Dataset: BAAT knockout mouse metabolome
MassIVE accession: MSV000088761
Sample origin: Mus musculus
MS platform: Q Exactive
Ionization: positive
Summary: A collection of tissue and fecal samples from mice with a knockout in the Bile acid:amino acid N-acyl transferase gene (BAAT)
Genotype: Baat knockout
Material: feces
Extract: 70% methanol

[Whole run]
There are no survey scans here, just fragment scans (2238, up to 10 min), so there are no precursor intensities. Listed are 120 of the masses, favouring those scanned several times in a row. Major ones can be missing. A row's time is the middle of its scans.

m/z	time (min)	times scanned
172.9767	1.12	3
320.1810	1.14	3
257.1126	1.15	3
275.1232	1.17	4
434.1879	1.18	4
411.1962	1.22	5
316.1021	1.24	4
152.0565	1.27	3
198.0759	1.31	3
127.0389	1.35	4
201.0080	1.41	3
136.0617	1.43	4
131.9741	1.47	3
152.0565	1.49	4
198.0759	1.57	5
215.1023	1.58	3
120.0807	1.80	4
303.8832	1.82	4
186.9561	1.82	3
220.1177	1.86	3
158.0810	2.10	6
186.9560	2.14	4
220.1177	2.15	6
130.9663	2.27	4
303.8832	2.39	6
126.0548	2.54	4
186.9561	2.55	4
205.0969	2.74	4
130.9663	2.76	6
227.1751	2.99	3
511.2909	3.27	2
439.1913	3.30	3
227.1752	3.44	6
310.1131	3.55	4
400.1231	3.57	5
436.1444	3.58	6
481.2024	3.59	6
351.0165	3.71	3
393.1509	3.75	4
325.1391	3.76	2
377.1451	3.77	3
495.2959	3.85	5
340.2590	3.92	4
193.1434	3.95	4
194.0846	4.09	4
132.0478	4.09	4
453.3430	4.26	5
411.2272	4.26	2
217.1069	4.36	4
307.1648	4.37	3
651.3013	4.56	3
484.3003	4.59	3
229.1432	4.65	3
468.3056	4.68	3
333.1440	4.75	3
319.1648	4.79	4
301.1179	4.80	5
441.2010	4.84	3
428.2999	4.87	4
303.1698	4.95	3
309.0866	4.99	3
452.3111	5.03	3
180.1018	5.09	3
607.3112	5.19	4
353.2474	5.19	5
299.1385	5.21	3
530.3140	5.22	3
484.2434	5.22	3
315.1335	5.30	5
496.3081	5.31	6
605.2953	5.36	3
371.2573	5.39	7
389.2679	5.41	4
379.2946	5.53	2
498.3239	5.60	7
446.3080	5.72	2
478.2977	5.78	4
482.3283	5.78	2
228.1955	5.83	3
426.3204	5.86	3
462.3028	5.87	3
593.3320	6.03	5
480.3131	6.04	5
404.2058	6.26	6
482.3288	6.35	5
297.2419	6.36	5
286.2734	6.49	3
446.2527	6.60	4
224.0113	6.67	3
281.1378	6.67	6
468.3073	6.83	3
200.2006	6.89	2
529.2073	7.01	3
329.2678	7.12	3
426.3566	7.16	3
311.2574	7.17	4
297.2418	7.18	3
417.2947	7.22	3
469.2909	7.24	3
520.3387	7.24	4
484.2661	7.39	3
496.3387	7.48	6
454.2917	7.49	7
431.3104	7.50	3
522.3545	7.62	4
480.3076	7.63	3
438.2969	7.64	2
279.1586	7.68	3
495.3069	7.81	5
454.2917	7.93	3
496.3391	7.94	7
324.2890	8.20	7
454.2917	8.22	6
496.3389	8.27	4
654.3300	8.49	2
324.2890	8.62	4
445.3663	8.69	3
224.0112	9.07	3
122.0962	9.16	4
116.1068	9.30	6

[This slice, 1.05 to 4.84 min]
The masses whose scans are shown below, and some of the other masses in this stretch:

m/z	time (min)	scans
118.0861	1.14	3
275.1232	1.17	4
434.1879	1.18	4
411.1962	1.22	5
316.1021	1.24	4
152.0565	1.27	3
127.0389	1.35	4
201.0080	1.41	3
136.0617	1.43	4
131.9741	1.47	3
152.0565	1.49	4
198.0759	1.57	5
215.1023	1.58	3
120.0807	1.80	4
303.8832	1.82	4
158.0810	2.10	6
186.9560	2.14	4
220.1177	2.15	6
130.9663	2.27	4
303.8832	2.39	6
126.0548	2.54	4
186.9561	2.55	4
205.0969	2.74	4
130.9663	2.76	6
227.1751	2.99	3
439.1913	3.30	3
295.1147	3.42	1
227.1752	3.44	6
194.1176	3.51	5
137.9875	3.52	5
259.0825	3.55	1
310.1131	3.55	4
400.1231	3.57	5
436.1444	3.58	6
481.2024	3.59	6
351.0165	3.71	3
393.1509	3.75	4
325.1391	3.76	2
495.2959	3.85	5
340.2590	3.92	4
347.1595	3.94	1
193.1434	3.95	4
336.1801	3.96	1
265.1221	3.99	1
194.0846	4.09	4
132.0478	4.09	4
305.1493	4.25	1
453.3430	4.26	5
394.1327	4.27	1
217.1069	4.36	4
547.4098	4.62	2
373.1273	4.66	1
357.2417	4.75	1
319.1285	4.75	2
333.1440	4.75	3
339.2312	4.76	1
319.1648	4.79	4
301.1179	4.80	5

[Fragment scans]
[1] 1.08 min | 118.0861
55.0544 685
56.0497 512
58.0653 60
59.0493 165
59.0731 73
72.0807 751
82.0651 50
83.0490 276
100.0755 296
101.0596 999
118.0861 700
Ion formula C5H12NO2+; adduct and structure open.
Annotated peaks: m/z 118.0861 C5H12NO2+ precursor; m/z 101.0596 C5H9O2+ (loss of NH3); m/z 100.0755 C5H10NO+ (loss of H2O); m/z 83.0490 C5H7O+ (loss of H2O + NH3); m/z 82.0651 C5H8N+ (loss of 2 H2O); m/z 72.0807 C4H10N+ (loss of CH2O2); m/z 59.0493 C3H7O+ (loss of C2H5NO); m/z 58.0653 C3H8N+ (loss of C2H4O2); m/z 56.0497 C3H6N+ (loss of C2H6O2); m/z 55.0544 C4H7+ (loss of CH5NO2)

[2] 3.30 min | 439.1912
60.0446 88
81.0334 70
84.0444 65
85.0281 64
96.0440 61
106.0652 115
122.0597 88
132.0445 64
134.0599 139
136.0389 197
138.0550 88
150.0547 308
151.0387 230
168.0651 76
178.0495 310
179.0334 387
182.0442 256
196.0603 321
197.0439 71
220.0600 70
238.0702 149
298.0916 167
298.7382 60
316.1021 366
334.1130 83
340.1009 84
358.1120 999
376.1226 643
Ion C17H31N2O11+, likely [M+NH4]+ of C17H27NO11; structure open.
Annotated peaks: m/z 376.1226 C15H22NO10+; m/z 358.1120 C15H20NO9+; m/z 340.1009 C15H18NO8+; m/z 334.1130 C13H20NO9+; m/z 238.0702 C11H12NO5+; m/z 220.0600 C11H10NO4+; m/z 197.0439 C9H9O5+; m/z 196.0603 C9H10NO4+; m/z 182.0442 C8H8NO4+; m/z 179.0334 C9H7O4+; m/z 178.0495 C9H8NO3+; m/z 168.0651 C8H10NO3+; m/z 151.0387 C8H7O3+; m/z 150.0547 C8H8NO2+; m/z 138.0550 C7H8NO2+; m/z 136.0389 C7H6NO2+; m/z 134.0599 C8H8NO+; m/z 132.0445 C8H6NO+; m/z 122.0597 C7H8NO+; m/z 106.0652 C7H8N+; m/z 96.0440 C5H6NO+; m/z 85.0281 C4H5O2+; m/z 84.0444 C4H6NO+; m/z 81.0334 C5H5O+; m/z 60.0446 C2H6NO+

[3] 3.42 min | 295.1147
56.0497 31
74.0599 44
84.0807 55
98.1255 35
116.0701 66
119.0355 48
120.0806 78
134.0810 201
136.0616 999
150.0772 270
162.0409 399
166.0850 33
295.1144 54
Ion C11H15N6O4+, likely [M+H]+ of C11H14N6O4; structure open.
Structure candidates for C11H14N6O4 [M+H]+, most likely first: 21% COC(=O)C(NC(=O)Nc1ncnc2nc[nH]c12)C(C)O (in silico); 79% other
Annotated peaks: m/z 295.1144 C11H15N6O4+ precursor; m/z 162.0409 C6H4N5O+; m/z 150.0772 C6H8N5+; m/z 136.0616 C5H6N5+; m/z 134.0810 C5H12NO3+; m/z 120.0806 C8H10N+; m/z 119.0355 C5H3N4+; m/z 116.0701 C5H10NO2+; m/z 84.0807 C5H10N+; m/z 74.0599 C3H8NO+

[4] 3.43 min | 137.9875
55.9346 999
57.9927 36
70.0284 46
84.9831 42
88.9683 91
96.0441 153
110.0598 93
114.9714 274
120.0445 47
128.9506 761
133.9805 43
Reads as inorganic or metal-containing ion.

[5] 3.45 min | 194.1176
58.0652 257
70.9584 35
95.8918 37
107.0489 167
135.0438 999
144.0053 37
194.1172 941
[M]+ of C11H16NO2; best candidate, uncertain: (4-carboxyphenyl)methyl-trimethylazanium, C[N+](C)(C)Cc1ccc(C(=O)O)cc1.
Structure candidates for C11H16NO2 [M]+, most likely first: 58% (4-carboxyphenyl)methyl-trimethylazanium, C[N+](C)(C)Cc1ccc(C(=O)O)cc1; 6% (3-carboxyphenyl)methyl-trimethylazanium, C[N+](C)(C)Cc1cccc(C(=O)O)c1; 36% other
Annotated peaks: m/z 194.1172 C11H16NO2+ precursor; m/z 135.0438 C8H7O2+ (loss of C3H9N); m/z 107.0489 C7H7O+ (loss of C4H9NO); m/z 58.0652 C3H8N+

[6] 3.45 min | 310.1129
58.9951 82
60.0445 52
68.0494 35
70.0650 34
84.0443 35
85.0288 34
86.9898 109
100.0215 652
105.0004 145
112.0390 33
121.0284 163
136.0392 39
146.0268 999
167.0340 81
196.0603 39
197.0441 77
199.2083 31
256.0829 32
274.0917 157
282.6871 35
Ion formula C11H20NO9+; adduct and structure open. This scan alone may not settle the call. Much of the strong signal is not assigned to this ion.

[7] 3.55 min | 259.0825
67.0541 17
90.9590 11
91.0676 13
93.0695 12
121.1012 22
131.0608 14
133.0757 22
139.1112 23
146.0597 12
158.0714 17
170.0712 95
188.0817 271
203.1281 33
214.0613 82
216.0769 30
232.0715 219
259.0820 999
Ion C12H11N4O3+, likely [M+H]+ of C12H10N4O3; structure open. Likely class: Pteridines and derivatives.
Structure candidates for C12H10N4O3 [M+H]+, most likely first: 9% 8-methoxy-7-methyl-1H-benzo[g]pteridine-2,4-dione, COc1cc2nc3[nH]c(=O)[nH]c(=O)c3nc2cc1C; 7% 11-hydroxylumichrome, Cc1cc2nc3[nH]c(=O)[nH]c(=O)c3nc2cc1CO; 84% other
Annotated peaks: m/z 259.0820 C12H11N4O3+ precursor; m/z 232.0715 C11H10N3O3+ (loss of HCN); m/z 216.0769 C11H10N3O2+ (loss of HNCO); m/z 214.0613 C11H8N3O2+ (loss of CH3NO); m/z 188.0817 C10H10N3O+ (loss of C2HNO2); m/z 170.0712 C10H8N3+ (loss of C2H3NO3); m/z 158.0714 C9H8N3+; m/z 146.0597 C9H8NO+; m/z 133.0757 C8H9N2+; m/z 131.0608 C8H7N2+; m/z 67.0541 C5H7+

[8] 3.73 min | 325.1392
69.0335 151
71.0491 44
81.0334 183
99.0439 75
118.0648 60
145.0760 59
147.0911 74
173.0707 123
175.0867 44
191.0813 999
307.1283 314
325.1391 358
Ion formula C15H21N2O6+; adduct and structure open.
Annotated peaks: m/z 325.1391 C15H21N2O6+ precursor; m/z 307.1283 C15H19N2O5+ (loss of H2O); m/z 191.0813 C10H11N2O2+; m/z 175.0867 C10H11N2O+; m/z 173.0707 C10H9N2O+; m/z 147.0911 C9H11N2+; m/z 145.0760 C9H9N2+; m/z 118.0648 C8H8N+; m/z 99.0439 C5H7O2+; m/z 81.0334 C5H5O+; m/z 71.0491 C4H7O+; m/z 69.0335 C4H5O+

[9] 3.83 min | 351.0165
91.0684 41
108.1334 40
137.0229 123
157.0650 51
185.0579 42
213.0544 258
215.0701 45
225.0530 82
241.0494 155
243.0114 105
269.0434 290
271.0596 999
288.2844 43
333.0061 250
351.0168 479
Ion formula C15H11O8S+; adduct and structure open.
Annotated peaks: m/z 351.0168 C15H11O8S+ precursor; m/z 333.0061 C15H9O7S+ (loss of H2O); m/z 271.0596 C15H11O5+ (loss of SO3); m/z 269.0434 C15H9O5+ (loss of H2O3S); m/z 243.0114 C13H7O3S+; m/z 241.0494 C14H9O4+; m/z 215.0701 C13H11O3+; m/z 213.0544 C13H9O3+; m/z 157.0650 C11H9O+; m/z 137.0229 C7H5O3+

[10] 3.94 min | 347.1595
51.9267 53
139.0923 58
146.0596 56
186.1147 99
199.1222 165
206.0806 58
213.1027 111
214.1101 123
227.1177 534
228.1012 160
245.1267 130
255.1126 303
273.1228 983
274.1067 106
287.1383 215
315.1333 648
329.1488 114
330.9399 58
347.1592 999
Ion C18H23N2O5+, likely [M+H]+ of C18H22N2O5; structure open.
Annotated peaks: m/z 347.1592 C18H23N2O5+ precursor; m/z 329.1488 C18H21N2O4+ (loss of H2O); m/z 315.1333 C17H19N2O4+ (loss of CH4O); m/z 287.1383 C16H19N2O3+ (loss of C2H4O2); m/z 274.1067 C15H16NO4+ (loss of C3H7NO); m/z 273.1228 C15H17N2O3+ (loss of C3H6O2); m/z 255.1126 C15H15N2O2+ (loss of C3H8O3); m/z 228.1012 C14H14NO2+; m/z 227.1177 C14H15N2O+; m/z 214.1101 C13H14N2O+•; m/z 213.1027 C13H13N2O+; m/z 206.0806 C11H12NO3+; m/z 199.1222 C13H15N2+; m/z 186.1147 C12H14N2+•; m/z 146.0596 C9H8NO+

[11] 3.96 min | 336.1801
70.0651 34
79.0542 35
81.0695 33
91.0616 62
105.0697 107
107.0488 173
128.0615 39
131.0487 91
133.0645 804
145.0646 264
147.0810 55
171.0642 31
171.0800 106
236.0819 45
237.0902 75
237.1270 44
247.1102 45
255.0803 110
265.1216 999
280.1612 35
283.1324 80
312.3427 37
Ion C18H26NO5+, likely [M+NH4]+ of C18H22O5; structure open.
Annotated peaks: m/z 283.1324 C18H19O3+ (loss of 2 H2O + NH3); m/z 265.1216 C18H17O2+; m/z 237.1270 C17H17O+; m/z 237.0902 C16H13O2+; m/z 171.0800 C12H11O+; m/z 147.0810 C10H11O+; m/z 145.0646 C10H9O+; m/z 133.0645 C9H9O+; m/z 131.0487 C9H7O+; m/z 107.0488 C7H7O+; m/z 105.0697 C8H9+

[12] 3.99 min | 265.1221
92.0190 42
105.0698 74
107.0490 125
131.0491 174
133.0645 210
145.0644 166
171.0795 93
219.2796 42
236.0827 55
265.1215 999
Ion formula C18H17O2+; adduct and structure open.
Annotated peaks: m/z 265.1215 C18H17O2+ precursor; m/z 236.0827 C16H12O2+•; m/z 171.0795 C12H11O+ (loss of C6H6O); m/z 145.0644 C10H9O+; m/z 133.0645 C9H9O+; m/z 131.0491 C9H7O+; m/z 107.0490 C7H7O+; m/z 105.0698 C8H9+

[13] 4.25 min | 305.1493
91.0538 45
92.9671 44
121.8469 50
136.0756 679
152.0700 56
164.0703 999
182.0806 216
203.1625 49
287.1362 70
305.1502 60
Ion formula C16H21N2O4+; adduct and structure open.
Annotated peaks: m/z 305.1502 C16H21N2O4+ precursor; m/z 182.0806 C9H12NO3+; m/z 164.0703 C9H10NO2+; m/z 152.0700 C8H10NO2+; m/z 136.0756 C8H10NO+; m/z 91.0538 C7H7+

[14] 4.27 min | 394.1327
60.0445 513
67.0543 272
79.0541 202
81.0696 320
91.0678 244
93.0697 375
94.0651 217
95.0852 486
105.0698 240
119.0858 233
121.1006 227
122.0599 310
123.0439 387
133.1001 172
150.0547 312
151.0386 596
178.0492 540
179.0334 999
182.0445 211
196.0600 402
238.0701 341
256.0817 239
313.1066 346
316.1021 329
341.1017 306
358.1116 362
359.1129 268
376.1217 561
Best ion formula, uncertain: C15H24NO11+. This scan alone may not settle the call.
Annotated peaks: m/z 376.1217 C15H22NO10+ (loss of H2O); m/z 358.1116 C15H20NO9+ (loss of 2 H2O); m/z 316.1021 C13H18NO8+ (loss of C2H6O3); m/z 256.0817 C11H14NO6+; m/z 196.0600 C9H10NO4+; m/z 182.0445 C8H8NO4+; m/z 179.0334 C9H7O4+; m/z 178.0492 C9H8NO3+; m/z 151.0386 C8H7O3+; m/z 150.0547 C8H8NO2+; m/z 133.1001 C10H13+; m/z 123.0439 C7H7O2+; m/z 122.0599 C7H8NO+; m/z 121.1006 C9H13+; m/z 119.0858 C9H11+; m/z 105.0698 C8H9+; m/z 95.0852 C7H11+; m/z 94.0651 C6H8N+; m/z 93.0697 C7H9+; m/z 81.0696 C6H9+; m/z 79.0541 C6H7+; m/z 67.0543 C5H7+; m/z 60.0445 C2H6NO+

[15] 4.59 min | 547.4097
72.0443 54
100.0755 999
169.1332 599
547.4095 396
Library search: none. Formula candidates: C32H55N2O5+ 0.82. If C32H55N2O5+: fragment formulas: 169.1332 C9H17N2O+, 100.0755 C5H10NO+, 72.0443 C3H6NO+.

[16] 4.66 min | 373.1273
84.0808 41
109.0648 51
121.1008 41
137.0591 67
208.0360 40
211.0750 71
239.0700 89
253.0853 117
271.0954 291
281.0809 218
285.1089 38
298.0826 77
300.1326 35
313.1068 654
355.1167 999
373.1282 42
Ion formula C20H21O7+; adduct and structure open.
Annotated peaks: m/z 373.1282 C20H21O7+ precursor; m/z 355.1167 C20H19O6+ (loss of H2O); m/z 313.1068 C18H17O5+ (loss of C2H4O2); m/z 281.0809 C17H13O4+ (loss of C3H8O3); m/z 271.0954 C16H15O4+; m/z 253.0853 C16H13O3+; m/z 239.0700 C15H11O3+; m/z 211.0750 C14H11O2+; m/z 137.0591 C8H9O2+; m/z 121.1008 C9H13+; m/z 109.0648 C7H9O+

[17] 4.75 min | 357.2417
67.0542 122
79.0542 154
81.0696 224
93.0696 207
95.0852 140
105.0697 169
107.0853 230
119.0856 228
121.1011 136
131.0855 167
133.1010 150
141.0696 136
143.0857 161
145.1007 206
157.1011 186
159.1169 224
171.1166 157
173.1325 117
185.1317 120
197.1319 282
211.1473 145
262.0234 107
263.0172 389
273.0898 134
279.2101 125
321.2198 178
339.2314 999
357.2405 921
Ion formula C23H33O3+; adduct and structure open.
Annotated peaks: m/z 357.2405 C23H33O3+ precursor; m/z 339.2314 C23H31O2+ (loss of H2O); m/z 321.2198 C23H29O+ (loss of 2 H2O); m/z 279.2101 C21H27+ (loss of C2H6O3); m/z 211.1473 C16H19+; m/z 197.1319 C15H17+; m/z 185.1317 C14H17+; m/z 173.1325 C13H17+; m/z 171.1166 C13H15+; m/z 159.1169 C12H15+; m/z 157.1011 C12H13+; m/z 145.1007 C11H13+; m/z 143.0857 C11H11+; m/z 141.0696 C11H9+; m/z 133.1010 C10H13+; m/z 131.0855 C10H11+; m/z 121.1011 C9H13+; m/z 119.0856 C9H11+; m/z 107.0853 C8H11+; m/z 105.0697 C8H9+; m/z 95.0852 C7H11+; m/z 93.0696 C7H9+; m/z 81.0696 C6H9+; m/z 79.0542 C6H7+; m/z 67.0542 C5H7+

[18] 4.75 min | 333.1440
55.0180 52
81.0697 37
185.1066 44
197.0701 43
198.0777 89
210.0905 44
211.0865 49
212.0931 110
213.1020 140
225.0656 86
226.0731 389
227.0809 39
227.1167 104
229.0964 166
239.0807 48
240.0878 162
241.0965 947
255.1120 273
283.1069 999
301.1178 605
Ion C17H21N2O5+, likely [M+H]+ of C17H20N2O5; structure open.
Annotated peaks: m/z 301.1178 C16H17N2O4+ (loss of CH4O); m/z 283.1069 C16H15N2O3+; m/z 255.1120 C15H15N2O2+ (loss of C2H6O3); m/z 241.0965 C14H13N2O2+ (loss of C3H8O3); m/z 239.0807 C14H11N2O2+; m/z 229.0964 C13H13N2O2+; m/z 227.1167 C14H15N2O+; m/z 226.0731 C13H10N2O2+•; m/z 213.1020 C13H13N2O+; m/z 212.0931 C13H12N2O+•; m/z 211.0865 C13H11N2O+; m/z 210.0905 C14H12NO+; m/z 197.0701 C12H9N2O+; m/z 185.1066 C12H13N2+; m/z 55.0180 C3H3O+

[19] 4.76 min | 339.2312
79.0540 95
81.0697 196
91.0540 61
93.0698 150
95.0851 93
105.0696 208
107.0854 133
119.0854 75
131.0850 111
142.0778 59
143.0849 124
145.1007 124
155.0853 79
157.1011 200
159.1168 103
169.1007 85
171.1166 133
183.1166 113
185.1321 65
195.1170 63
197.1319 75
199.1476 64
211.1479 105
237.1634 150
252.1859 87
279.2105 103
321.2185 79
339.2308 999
Ion formula C23H31O2+; adduct and structure open.
Annotated peaks: m/z 339.2308 C23H31O2+ precursor; m/z 279.2105 C21H27+ (loss of C2H4O2); m/z 252.1859 C19H24+•; m/z 237.1634 C18H21+; m/z 211.1479 C16H19+; m/z 199.1476 C15H19+; m/z 197.1319 C15H17+; m/z 195.1170 C15H15+; m/z 185.1321 C14H17+; m/z 183.1166 C14H15+; m/z 171.1166 C13H15+; m/z 169.1007 C13H13+; m/z 159.1168 C12H15+; m/z 157.1011 C12H13+; m/z 155.0853 C12H11+; m/z 145.1007 C11H13+; m/z 143.0849 C11H11+; m/z 142.0778 C11H10+•; m/z 131.0850 C10H11+; m/z 119.0854 C9H11+; m/z 107.0854 C8H11+; m/z 105.0696 C8H9+; m/z 95.0851 C7H11+; m/z 93.0698 C7H9+; m/z 91.0540 C7H7+; m/z 81.0697 C6H9+; m/z 79.0540 C6H7+

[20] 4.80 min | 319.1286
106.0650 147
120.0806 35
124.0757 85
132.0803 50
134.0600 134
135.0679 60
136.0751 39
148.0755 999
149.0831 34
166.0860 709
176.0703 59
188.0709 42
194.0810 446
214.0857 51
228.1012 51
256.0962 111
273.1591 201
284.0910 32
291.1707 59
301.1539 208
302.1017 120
Best ion formula, uncertain: C16H19N2O5+.
Annotated peaks: m/z 302.1017 C16H16NO5+ (loss of NH3); m/z 256.0962 C15H14NO3+ (loss of CH5NO2); m/z 228.1012 C14H14NO2+ (loss of C2H5NO3); m/z 214.0857 C13H12NO2+; m/z 194.0810 C10H12NO3+; m/z 188.0709 C11H10NO2+; m/z 176.0703 C10H10NO2+; m/z 166.0860 C9H12NO2+; m/z 148.0755 C9H10NO+; m/z 134.0600 C8H8NO+; m/z 132.0803 C9H10N+; m/z 124.0757 C7H10NO+; m/z 106.0650 C7H8N+

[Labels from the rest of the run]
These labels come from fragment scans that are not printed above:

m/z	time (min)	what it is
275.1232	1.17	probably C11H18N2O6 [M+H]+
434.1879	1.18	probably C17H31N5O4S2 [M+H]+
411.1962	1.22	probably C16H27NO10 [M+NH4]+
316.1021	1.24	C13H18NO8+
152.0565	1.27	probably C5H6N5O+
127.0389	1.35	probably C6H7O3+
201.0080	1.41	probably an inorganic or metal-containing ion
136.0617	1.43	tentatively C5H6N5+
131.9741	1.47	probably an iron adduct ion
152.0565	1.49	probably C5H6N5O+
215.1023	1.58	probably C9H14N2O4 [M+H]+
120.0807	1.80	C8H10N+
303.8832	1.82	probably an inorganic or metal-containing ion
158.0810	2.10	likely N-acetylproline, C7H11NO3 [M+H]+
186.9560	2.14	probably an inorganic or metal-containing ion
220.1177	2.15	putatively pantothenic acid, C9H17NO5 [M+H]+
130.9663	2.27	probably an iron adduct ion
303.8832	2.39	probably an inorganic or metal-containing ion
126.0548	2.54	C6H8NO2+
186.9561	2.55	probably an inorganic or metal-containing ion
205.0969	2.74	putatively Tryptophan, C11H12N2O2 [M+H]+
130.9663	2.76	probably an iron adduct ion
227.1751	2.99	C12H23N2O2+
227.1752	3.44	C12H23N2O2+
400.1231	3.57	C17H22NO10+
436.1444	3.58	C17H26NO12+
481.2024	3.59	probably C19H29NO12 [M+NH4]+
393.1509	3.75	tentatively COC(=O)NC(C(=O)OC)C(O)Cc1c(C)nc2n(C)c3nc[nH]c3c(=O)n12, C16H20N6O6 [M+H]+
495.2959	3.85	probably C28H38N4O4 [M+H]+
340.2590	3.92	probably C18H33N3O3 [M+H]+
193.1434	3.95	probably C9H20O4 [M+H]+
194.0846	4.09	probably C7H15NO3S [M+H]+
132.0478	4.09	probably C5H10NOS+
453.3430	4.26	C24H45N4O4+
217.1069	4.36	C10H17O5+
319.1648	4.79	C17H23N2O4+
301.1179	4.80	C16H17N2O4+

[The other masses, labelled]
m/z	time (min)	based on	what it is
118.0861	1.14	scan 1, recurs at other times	C5H12NO2+ (perhaps background, or a peak's tail)
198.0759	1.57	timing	probably [M+H-NH3]+ of the molecule that gives 215.1023 (C9H14N2O4)
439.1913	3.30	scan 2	probably C17H27NO11 [M+NH4]+
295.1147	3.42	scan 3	probably C11H14N6O4 [M+H]+
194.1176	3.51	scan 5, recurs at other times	tentatively (4-carboxyphenyl)methyl-trimethylazanium, C11H16NO2 [M]+, usually a lab contaminant (perhaps background, or a peak's tail)
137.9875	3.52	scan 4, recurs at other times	probably an inorganic or metal-containing ion (perhaps background, or a peak's tail)
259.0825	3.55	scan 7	probably C12H10N4O3 [M+H]+
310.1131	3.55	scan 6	probably C11H20NO9+ (the spectrum may be mixed)
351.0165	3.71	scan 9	C15H11O8S+
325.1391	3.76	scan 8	C15H21N2O6+
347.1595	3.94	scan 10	probably C18H22N2O5 [M+H]+
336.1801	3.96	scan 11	probably C18H22O5 [M+NH4]+
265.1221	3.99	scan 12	C18H17O2+
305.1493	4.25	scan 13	C16H21N2O4+
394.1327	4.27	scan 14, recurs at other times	tentatively C15H24NO11+ (perhaps background, or a peak's tail)
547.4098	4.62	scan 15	unknown
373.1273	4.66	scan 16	C20H21O7+
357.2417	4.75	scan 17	C23H33O3+
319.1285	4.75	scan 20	tentatively C16H19N2O5+
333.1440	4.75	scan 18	probably C17H20N2O5 [M+H]+
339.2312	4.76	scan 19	C23H31O2+

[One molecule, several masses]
- At 1.58 min, 2 masses probably come from one molecule, C9H14N2O4: 215.1023 [M+H]+ and 198.0759 [M+H-NH3]+.